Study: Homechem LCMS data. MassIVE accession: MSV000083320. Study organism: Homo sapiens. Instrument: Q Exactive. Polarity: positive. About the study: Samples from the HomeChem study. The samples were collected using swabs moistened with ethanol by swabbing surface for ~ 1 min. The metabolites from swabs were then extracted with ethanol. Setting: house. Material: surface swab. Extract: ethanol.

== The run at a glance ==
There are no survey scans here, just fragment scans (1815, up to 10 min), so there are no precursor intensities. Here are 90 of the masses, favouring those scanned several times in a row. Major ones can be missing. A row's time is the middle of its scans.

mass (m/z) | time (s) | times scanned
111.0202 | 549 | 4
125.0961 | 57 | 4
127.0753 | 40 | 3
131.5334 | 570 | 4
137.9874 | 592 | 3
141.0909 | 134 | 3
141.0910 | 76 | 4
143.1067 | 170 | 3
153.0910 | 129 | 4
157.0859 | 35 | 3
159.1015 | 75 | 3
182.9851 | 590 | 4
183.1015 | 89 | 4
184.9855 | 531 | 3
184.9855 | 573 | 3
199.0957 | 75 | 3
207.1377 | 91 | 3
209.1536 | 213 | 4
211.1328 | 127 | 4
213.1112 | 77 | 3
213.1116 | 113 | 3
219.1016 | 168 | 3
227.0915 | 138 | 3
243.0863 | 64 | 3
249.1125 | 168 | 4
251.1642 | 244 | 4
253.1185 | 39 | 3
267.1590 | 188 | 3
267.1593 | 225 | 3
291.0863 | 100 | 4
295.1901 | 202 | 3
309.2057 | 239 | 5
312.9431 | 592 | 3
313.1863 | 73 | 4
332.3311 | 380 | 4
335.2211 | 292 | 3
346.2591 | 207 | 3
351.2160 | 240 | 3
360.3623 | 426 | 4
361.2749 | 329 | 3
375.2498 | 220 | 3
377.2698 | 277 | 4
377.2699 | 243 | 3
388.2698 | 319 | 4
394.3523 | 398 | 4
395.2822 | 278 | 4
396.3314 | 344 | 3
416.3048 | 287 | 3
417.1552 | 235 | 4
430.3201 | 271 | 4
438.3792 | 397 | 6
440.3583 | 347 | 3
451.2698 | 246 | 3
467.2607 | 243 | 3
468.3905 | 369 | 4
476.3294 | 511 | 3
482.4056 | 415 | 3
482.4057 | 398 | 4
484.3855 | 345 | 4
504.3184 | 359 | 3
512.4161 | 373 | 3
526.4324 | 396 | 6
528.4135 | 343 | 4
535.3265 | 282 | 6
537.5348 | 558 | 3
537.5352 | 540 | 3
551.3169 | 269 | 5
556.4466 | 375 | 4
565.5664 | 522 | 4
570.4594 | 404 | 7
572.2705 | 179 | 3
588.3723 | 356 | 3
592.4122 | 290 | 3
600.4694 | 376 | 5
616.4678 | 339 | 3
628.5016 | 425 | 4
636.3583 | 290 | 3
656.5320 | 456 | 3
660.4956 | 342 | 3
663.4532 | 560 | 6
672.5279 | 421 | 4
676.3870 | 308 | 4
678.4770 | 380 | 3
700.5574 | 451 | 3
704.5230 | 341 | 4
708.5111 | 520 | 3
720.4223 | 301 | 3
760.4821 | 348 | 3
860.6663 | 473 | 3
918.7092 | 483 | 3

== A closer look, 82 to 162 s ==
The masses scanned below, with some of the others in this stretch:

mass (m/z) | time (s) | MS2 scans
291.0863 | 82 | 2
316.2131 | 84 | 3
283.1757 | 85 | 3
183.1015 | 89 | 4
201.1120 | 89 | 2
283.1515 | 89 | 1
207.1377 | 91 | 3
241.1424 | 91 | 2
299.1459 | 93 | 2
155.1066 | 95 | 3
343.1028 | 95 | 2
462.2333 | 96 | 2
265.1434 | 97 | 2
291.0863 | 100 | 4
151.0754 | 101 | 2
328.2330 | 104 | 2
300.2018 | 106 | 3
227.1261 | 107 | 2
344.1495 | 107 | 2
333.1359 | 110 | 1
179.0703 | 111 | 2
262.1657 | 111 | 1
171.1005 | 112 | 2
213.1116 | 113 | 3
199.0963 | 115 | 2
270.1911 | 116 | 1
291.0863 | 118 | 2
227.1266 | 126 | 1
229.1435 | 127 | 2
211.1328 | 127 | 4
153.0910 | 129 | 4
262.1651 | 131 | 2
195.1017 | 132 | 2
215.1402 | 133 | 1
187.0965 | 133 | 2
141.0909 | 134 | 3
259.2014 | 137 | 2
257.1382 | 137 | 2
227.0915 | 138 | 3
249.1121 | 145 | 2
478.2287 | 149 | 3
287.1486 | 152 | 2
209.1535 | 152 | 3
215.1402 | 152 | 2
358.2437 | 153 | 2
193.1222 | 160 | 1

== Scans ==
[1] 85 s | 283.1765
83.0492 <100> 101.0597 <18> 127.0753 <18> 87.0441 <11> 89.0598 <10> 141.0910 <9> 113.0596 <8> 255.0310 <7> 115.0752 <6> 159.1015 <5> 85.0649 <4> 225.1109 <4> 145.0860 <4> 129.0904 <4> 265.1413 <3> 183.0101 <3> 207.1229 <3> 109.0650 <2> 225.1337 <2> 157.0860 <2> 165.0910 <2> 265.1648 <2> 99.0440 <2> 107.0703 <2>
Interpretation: Likely formula C12H26O7 ([M+H]+, ion C12H27O7+). This scan alone may not settle the call. Estimated probability 0.79.
Fragment ions:
  141.0910 = C8H13O2+
  127.0753 = C7H11O2+
  115.0752 = C6H11O2+
  113.0596 = C6H9O2+
  101.0597 = C5H9O2+
  89.0598 = C4H9O2+ loss of C8H18O5
  87.0441 = C4H7O2+
  85.0649 = C5H9O+
  83.0492 = C5H7O+

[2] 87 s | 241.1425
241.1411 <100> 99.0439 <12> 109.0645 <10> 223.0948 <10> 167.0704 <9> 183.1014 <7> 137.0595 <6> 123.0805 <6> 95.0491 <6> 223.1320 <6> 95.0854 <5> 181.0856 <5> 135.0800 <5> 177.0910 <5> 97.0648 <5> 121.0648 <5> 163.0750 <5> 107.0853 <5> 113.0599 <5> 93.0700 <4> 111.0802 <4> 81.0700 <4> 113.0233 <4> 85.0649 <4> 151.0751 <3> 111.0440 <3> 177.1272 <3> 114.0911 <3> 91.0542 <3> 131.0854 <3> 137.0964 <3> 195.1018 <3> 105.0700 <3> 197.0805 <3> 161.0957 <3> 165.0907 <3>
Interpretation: Mass differences fit H2O to 223.1320, C2H6O to 195.1018, CH2O2 + H2O to 177.1272, C6H10O4 to 95.0854. By mass alone: 167.0704 C9H11O3+, 137.0964 C9H13O+, 135.0800 C9H11O+, 123.0805 C8H11O+, 121.0648 C8H9O+, 113.0599 C6H9O2+, 113.0233 C5H5O3+, 111.0802 C7H11O+, 111.0440 C6H7O2+, 109.0645 C7H9O+, 107.0853 C8H11+, 105.0700 C8H9+, 99.0439 C5H7O2+, 97.0648 C6H9O+, 95.0854 C7H11+, 95.0491 C6H7O+, 93.0700 C7H9+, 91.0542 C7H7+, 85.0649 C5H9O+, 81.0700 C6H9+.

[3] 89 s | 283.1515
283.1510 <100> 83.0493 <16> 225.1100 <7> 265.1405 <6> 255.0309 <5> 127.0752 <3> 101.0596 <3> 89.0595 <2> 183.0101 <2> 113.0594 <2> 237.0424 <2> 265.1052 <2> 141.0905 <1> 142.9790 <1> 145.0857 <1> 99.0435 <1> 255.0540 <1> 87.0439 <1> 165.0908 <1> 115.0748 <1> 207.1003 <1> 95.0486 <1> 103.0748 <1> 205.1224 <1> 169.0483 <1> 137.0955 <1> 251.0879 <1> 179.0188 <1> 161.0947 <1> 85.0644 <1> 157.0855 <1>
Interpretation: Likely formula C13H24O5 ([M+Na]+, ion C13H24NaO5+). Estimated probability 0.75.
Fragment ions:
  283.1510 = precursor
  265.1405 = C13H22NaO4+ loss of H2O
  225.1100 = C10H18NaO4+ loss of C3H6O
  205.1224 = C13H17O2+
  165.0908 = C10H13O2+
  145.0857 = C7H13O3+ loss of C6H11NaO2
  141.0905 = C8H13O2+ loss of C5H11NaO3
  137.0955 = C9H13O+
  127.0752 = C7H11O2+ loss of C6H13NaO3
  115.0748 = C6H11O2+ loss of C7H13NaO3
  113.0594 = C6H9O2+ loss of C7H15NaO3
  103.0748 = C5H11O2+ loss of C8H13NaO3
  101.0596 = C5H9O2+ loss of C8H15NaO3
  99.0435 = C5H7O2+ loss of C8H17NaO3
  95.0486 = C6H7O+
  89.0595 = C4H9O2+ loss of C9H15NaO3
  87.0439 = C4H7O2+ loss of C9H17NaO3
  83.0493 = C5H7O+

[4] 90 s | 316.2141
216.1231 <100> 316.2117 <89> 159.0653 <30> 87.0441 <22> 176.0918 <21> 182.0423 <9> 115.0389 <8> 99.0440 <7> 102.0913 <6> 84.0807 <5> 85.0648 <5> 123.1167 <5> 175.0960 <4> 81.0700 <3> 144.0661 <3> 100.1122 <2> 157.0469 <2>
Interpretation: By mass alone: 115.0389 C5H7O3+, 102.0913 C5H12NO+, 99.0440 C5H7O2+, 87.0441 C4H7O2+, 85.0648 C5H9O+, 84.0807 C5H10N+.

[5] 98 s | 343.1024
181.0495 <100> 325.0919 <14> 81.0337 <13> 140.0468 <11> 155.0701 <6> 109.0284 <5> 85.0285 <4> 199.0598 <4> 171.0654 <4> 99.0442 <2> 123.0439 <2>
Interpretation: Tentatively COc1cc(C(=O)OCC2OC(O)C(O)C(O)C2O)cc(OC)c1O or a related isomer (C15H20O10, [M+H-H2O]+). Estimated probability 0.59. Class: Tannins.
Fragment ions:
  325.0919 = C15H17O8+ loss of H2O
  181.0495 = C9H9O4+ loss of C6H10O5
  155.0701 = C8H11O3+ loss of C7H8O6
  140.0468 = C7H8O3+•
  109.0284 = C6H5O2+
  85.0285 = C4H5O2+
  81.0337 = C5H5O+

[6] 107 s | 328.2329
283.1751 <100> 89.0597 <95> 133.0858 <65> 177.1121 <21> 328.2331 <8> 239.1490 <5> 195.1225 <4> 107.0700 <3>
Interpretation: Tentatively CCOCCOCCOCCOCCOCCOCCO (C14H30O7, [M+NH4]+). Estimated probability 0.63. Class: Organooxygen compounds.
Fragment ions:
  328.2331 = precursor
  283.1751 = C12H27O7+ loss of C2H7N
  239.1490 = C10H23O6+ loss of C4H11NO
  177.1121 = C8H17O4+
  133.0858 = C6H13O3+
  89.0597 = C4H9O2+
Possible structures for C14H30O7 [M+NH4]+ (probability):
  CCOCCOCCOCCOCCOCCOCCO, p=63%
  not listed, p=37%

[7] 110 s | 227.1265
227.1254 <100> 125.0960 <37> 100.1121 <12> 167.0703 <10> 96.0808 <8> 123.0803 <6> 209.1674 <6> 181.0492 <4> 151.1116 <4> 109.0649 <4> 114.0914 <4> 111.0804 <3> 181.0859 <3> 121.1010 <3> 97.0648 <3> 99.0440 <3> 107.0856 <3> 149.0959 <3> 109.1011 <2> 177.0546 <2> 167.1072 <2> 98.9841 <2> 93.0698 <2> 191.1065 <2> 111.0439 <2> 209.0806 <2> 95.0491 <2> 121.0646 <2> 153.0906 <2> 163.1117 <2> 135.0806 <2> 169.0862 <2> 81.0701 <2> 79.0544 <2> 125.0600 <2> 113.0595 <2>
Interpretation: By mass alone: 167.1072 C10H15O2+, 167.0703 C9H11O3+, 163.1117 C11H15O+, 151.1116 C10H15O+, 149.0959 C10H13O+, 135.0806 C9H11O+, 125.0960 C8H13O+, 123.0803 C8H11O+, 121.1010 C9H13+, 121.0646 C8H9O+, 111.0804 C7H11O+, 111.0439 C6H7O2+, 109.1011 C8H13+, 109.0649 C7H9O+, 107.0856 C8H11+, 99.0440 C5H7O2+, 97.0648 C6H9O+, 96.0808 C6H10N+, 95.0491 C6H7O+, 93.0698 C7H9+.

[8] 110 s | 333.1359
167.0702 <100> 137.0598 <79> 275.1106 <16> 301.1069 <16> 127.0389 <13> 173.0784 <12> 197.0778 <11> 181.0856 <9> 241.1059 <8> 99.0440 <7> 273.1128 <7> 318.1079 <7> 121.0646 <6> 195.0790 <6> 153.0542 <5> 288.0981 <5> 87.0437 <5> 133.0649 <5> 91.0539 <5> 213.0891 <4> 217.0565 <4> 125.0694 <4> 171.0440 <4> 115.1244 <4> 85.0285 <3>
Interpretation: The ion at 167.0702 would be the monomer if this is a proton-bound dimer. By mass alone: 153.0542 C8H9O3+, 137.0598 C8H9O2+, 127.0389 C6H7O3+, 121.0646 C8H9O+, 99.0440 C5H7O2+.

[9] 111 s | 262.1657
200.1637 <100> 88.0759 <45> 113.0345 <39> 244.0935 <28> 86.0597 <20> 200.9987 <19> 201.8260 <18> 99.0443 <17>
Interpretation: Tentative composition C12H24NO5+. This scan alone may not settle the call. Estimated probability 0.82.
Fragment ions:
  200.1637 = C11H22NO2+ loss of CH2O3
  99.0443 = C5H7O2+ loss of C7H17NO3

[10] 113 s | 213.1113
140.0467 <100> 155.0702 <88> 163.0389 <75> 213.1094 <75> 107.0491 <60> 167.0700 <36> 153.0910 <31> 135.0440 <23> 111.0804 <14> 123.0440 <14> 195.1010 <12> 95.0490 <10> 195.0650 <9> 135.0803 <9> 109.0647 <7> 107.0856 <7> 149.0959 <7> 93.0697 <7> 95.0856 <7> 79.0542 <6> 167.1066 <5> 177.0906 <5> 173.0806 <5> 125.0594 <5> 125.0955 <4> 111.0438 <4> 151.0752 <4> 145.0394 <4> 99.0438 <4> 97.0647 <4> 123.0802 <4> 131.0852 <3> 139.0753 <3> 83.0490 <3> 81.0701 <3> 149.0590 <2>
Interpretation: Mass differences fit H2O to 195.1010, C2H6O to 167.0700, C2H4O2 to 153.0910. By mass alone: 155.0702 C8H11O3+, 153.0910 C9H13O2+, 149.0959 C10H13O+, 135.0803 C9H11O+, 123.0440 C7H7O2+, 111.0804 C7H11O+, 109.0647 C7H9O+, 107.0856 C8H11+, 107.0491 C7H7O+, 95.0856 C7H11+, 95.0490 C6H7O+, 93.0697 C7H9+, 79.0542 C6H7+.

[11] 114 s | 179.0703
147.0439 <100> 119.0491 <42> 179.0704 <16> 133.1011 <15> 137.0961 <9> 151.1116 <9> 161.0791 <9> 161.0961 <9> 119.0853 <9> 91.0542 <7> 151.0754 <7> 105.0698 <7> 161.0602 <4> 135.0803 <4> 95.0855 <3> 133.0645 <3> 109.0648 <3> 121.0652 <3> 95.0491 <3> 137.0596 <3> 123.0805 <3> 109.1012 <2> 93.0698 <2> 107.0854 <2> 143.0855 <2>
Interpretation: Tentatively Methyl 4-hydroxycinnamate, COC(=O)C=Cc1ccc(O)cc1 or a related isomer (C10H10O3, [M+H]+). Estimated probability 0.54.
Fragment ions:
  179.0704 = precursor
  151.0754 = C9H11O2+ loss of CO
  147.0439 = C9H7O2+ loss of CH4O
  119.0491 = C8H7O+ loss of C2H4O2
  105.0698 = C8H9+ loss of C2H2O3
  91.0542 = C7H7+ loss of C3H4O3
Possible structures for C10H10O3 [M+H]+ (probability):
  Methyl 4-hydroxycinnamate, COC(=O)C=Cc1ccc(O)cc1, p=34%
  Coniferyl aldehyde, COc1cc(C=CC=O)ccc1O, p=7%
  not listed, p=59%

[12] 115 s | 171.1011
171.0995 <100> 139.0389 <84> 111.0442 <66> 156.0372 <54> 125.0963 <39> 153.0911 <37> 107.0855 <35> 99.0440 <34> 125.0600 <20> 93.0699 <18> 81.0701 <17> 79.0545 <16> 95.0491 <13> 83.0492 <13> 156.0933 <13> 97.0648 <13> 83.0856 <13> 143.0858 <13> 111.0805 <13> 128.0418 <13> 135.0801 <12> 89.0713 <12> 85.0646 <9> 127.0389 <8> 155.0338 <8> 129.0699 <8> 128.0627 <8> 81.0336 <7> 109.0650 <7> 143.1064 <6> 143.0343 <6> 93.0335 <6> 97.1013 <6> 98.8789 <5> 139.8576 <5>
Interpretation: Mass differences fit H2O to 153.0911, CH2O2 to 125.0963, C2H6O to 125.0600, CH2O2 + H2O to 107.0855. By mass alone: 153.0911 C9H13O2+, 143.1064 C8H15O2+, 127.0389 C6H7O3+, 125.0963 C8H13O+, 125.0600 C7H9O2+, 111.0805 C7H11O+, 111.0442 C6H7O2+, 109.0650 C7H9O+, 107.0855 C8H11+, 99.0440 C5H7O2+, 97.1013 C7H13+, 97.0648 C6H9O+, 95.0491 C6H7O+, 93.0699 C7H9+, 85.0646 C5H9O+, 83.0856 C6H11+, 83.0492 C5H7O+, 81.0701 C6H9+, 81.0336 C5H5O+, 79.0545 C6H7+.

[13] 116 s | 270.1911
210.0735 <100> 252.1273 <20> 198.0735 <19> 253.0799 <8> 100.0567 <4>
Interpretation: Tentative composition C11H28NO6+. This ion alone may not settle the call.

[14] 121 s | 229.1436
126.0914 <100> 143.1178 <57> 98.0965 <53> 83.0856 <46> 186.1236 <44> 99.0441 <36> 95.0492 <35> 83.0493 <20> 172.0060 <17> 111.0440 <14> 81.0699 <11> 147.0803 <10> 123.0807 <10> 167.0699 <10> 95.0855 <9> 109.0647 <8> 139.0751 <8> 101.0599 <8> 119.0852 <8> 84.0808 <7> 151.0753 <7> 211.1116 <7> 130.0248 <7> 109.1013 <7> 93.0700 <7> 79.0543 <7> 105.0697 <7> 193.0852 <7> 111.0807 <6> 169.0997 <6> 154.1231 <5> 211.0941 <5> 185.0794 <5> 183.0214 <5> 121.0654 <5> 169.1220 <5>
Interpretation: Likely formula C12H20O4 ([M+H]+, ion C12H21O4+).

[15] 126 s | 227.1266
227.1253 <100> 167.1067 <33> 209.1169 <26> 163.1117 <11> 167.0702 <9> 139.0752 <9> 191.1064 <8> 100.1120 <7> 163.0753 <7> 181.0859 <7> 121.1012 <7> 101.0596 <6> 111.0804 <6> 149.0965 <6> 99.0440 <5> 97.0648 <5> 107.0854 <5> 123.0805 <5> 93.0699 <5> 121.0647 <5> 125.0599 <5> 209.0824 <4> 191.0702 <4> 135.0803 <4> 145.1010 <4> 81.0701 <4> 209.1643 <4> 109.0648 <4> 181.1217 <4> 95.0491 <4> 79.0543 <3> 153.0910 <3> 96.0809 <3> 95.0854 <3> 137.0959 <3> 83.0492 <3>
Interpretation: Mass differences fit H2O to 209.1169, 2 H2O to 191.1064, CH2O2 to 181.1217, CH2O2 + H2O to 163.1117. By mass alone: 163.1117 C11H15O+, 153.0910 C9H13O2+, 149.0965 C10H13O+, 137.0959 C9H13O+, 135.0803 C9H11O+, 125.0599 C7H9O2+, 123.0805 C8H11O+, 121.1012 C9H13+, 121.0647 C8H9O+, 111.0804 C7H11O+, 109.0648 C7H9O+, 107.0854 C8H11+, 101.0596 C5H9O2+, 99.0440 C5H7O2+, 97.0648 C6H9O+, 96.0809 C6H10N+, 95.0854 C7H11+, 95.0491 C6H7O+, 93.0699 C7H9+, 83.0492 C5H7O+, 81.0701 C6H9+, 79.0543 C6H7+.

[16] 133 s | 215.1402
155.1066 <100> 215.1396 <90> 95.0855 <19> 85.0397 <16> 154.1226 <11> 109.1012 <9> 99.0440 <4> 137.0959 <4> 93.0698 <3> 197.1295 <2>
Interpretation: Tentative composition C10H19N2O3+. Estimated probability 0.83.
Fragment ions:
  215.1396 = precursor
  155.1066 = C9H15O2+ loss of CH4N2O
  154.1226 = C9H16NO+ loss of CH3NO2
  137.0959 = C9H13O+ loss of CH6N2O2
  109.1012 = C8H13+ loss of C2H6N2O3
  99.0440 = C5H7O2+ loss of C5H12N2O
  95.0855 = C7H11+ loss of C3H8N2O3
  85.0397 = C3H5N2O+ loss of C7H14O2

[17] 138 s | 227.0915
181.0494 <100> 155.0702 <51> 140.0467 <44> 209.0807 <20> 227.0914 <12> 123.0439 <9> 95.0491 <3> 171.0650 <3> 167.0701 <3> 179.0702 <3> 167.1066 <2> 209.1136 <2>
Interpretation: Tentatively COc1cc(C(=O)CCO)cc(OC)c1O or a related isomer (C11H14O5, [M+H]+). Estimated probability 0.50. Class: Organooxygen compounds.
Fragment ions:
  227.0914 = precursor
  209.0807 = C11H13O4+ loss of H2O
  181.0494 = C9H9O4+ loss of C2H6O
  155.0702 = C8H11O3+ loss of C3H4O2
  140.0467 = C7H8O3+•
  123.0439 = C7H7O2+ loss of C4H8O3
Possible structures for C11H14O5 [M+H]+ (probability):
  COc1cc(C(=O)CCO)cc(OC)c1O, p=40%
  not listed, p=60%

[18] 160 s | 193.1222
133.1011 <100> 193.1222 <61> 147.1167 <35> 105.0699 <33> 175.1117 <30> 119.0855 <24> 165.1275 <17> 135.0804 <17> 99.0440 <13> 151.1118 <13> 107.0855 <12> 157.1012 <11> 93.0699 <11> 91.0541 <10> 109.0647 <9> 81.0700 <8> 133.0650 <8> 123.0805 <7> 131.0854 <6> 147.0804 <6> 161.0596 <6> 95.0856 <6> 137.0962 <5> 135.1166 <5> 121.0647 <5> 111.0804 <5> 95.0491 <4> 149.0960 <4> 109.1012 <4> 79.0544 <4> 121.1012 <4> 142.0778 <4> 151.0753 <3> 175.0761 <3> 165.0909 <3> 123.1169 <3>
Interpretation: Likely Jasmonic acid, CCC=CCC1C(=O)CCC1CC(=O)O or a close isomer (C12H18O3, [M+H-H2O]+). Estimated probability 0.78.
Fragment ions:
  193.1222 = precursor
  175.1117 = C12H15O+ loss of H2O
  165.1275 = C11H17O+ loss of CO
  157.1012 = C12H13+ loss of 2 H2O
  151.1118 = C10H15O+ loss of C2H2O
  149.0960 = C10H13O+ loss of C2H4O
  147.1167 = C11H15+ loss of CH2O2
  147.0804 = C10H11O+ loss of C2H6O
  137.0962 = C9H13O+ loss of C3H4O
  135.1166 = C10H15+ loss of C2H2O2
  135.0804 = C9H11O+ loss of C3H6O
  133.1011 = C10H13+ loss of C2H4O2
  133.0650 = C9H9O+ loss of C3H8O
  131.0854 = C10H11+ loss of C2H6O2
  123.0805 = C8H11O+ loss of C4H6O
  121.0647 = C8H9O+ loss of C4H8O
  119.0855 = C9H11+ loss of C3H6O2
  111.0804 = C7H11O+ loss of C5H6O
  109.0647 = C7H9O+ loss of C5H8O
  107.0855 = C8H11+ loss of C4H6O2
  105.0699 = C8H9+ loss of C4H8O2
  99.0440 = C5H7O2+ loss of C7H10
  95.0856 = C7H11+ loss of C5H6O2
  95.0491 = C6H7O+ loss of C6H10O
  93.0699 = C7H9+ loss of C5H8O2
  91.0541 = C7H7+ loss of C5H10O2
  81.0700 = C6H9+ loss of C6H8O2
Possible structures for C12H18O3 [M+H-H2O]+ (probability):
  Jasmonic acid, CCC=CCC1C(=O)CCC1CC(=O)O, p=38%
  not listed, p=62%

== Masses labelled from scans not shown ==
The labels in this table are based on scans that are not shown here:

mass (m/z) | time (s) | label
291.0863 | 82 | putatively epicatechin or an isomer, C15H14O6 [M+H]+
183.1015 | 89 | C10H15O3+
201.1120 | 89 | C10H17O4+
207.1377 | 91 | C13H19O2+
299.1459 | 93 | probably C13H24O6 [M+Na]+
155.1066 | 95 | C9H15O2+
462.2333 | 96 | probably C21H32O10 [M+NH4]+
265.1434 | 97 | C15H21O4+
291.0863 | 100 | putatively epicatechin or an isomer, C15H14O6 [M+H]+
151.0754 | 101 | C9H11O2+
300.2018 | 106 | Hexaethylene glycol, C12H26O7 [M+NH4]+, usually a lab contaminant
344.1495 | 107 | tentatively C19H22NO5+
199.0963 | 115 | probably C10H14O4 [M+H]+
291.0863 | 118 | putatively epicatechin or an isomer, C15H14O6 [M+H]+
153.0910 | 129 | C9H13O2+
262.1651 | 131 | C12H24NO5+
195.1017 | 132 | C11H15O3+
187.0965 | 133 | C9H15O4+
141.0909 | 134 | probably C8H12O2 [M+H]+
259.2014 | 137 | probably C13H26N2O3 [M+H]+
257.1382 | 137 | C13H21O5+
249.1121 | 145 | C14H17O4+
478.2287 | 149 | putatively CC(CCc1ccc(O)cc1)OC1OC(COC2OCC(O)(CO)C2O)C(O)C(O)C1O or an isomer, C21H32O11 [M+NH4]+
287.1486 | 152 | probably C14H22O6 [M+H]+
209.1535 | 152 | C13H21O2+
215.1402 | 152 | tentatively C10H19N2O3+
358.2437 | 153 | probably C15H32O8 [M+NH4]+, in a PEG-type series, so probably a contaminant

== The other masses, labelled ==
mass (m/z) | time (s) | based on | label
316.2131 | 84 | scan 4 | no label
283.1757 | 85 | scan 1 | probably C12H26O7 [M+H]+
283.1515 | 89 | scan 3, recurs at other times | probably C13H24O5 [M+Na]+ (perhaps background, or a peak's tail)
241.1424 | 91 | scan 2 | no label
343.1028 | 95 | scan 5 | tentatively COc1cc(C(=O)OCC2OC(O)C(O)C(O)C2O)cc(OC)c1O or an isomer, C15H20O10 [M+H-H2O]+
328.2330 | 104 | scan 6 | tentatively CCOCCOCCOCCOCCOCCOCCO, C14H30O7 [M+NH4]+, usually a lab contaminant
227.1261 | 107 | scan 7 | no label
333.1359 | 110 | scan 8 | no label
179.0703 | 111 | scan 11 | tentatively Methyl 4-hydroxycinnamate or an isomer, C10H10O3 [M+H]+
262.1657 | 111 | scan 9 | tentatively C12H24NO5+
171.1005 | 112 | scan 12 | no label
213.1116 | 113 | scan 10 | no label
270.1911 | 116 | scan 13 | tentatively C11H28NO6+
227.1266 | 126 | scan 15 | no label
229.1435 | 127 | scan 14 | probably C12H20O4 [M+H]+
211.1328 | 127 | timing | probably [M+H-H2O]+ of the molecule that gives 229.1435 (C12H20O4)
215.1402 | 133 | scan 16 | tentatively C10H19N2O3+
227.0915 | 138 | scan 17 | tentatively COc1cc(C(=O)CCO)cc(OC)c1O or an isomer, C11H14O5 [M+H]+
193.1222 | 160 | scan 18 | likely Jasmonic acid or an isomer, C12H18O3 [M+H-H2O]+

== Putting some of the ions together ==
- At 127 s, 2 masses probably come from one molecule, C12H20O4: 229.1435 [M+H]+ and 211.1328 [M+H-H2O]+.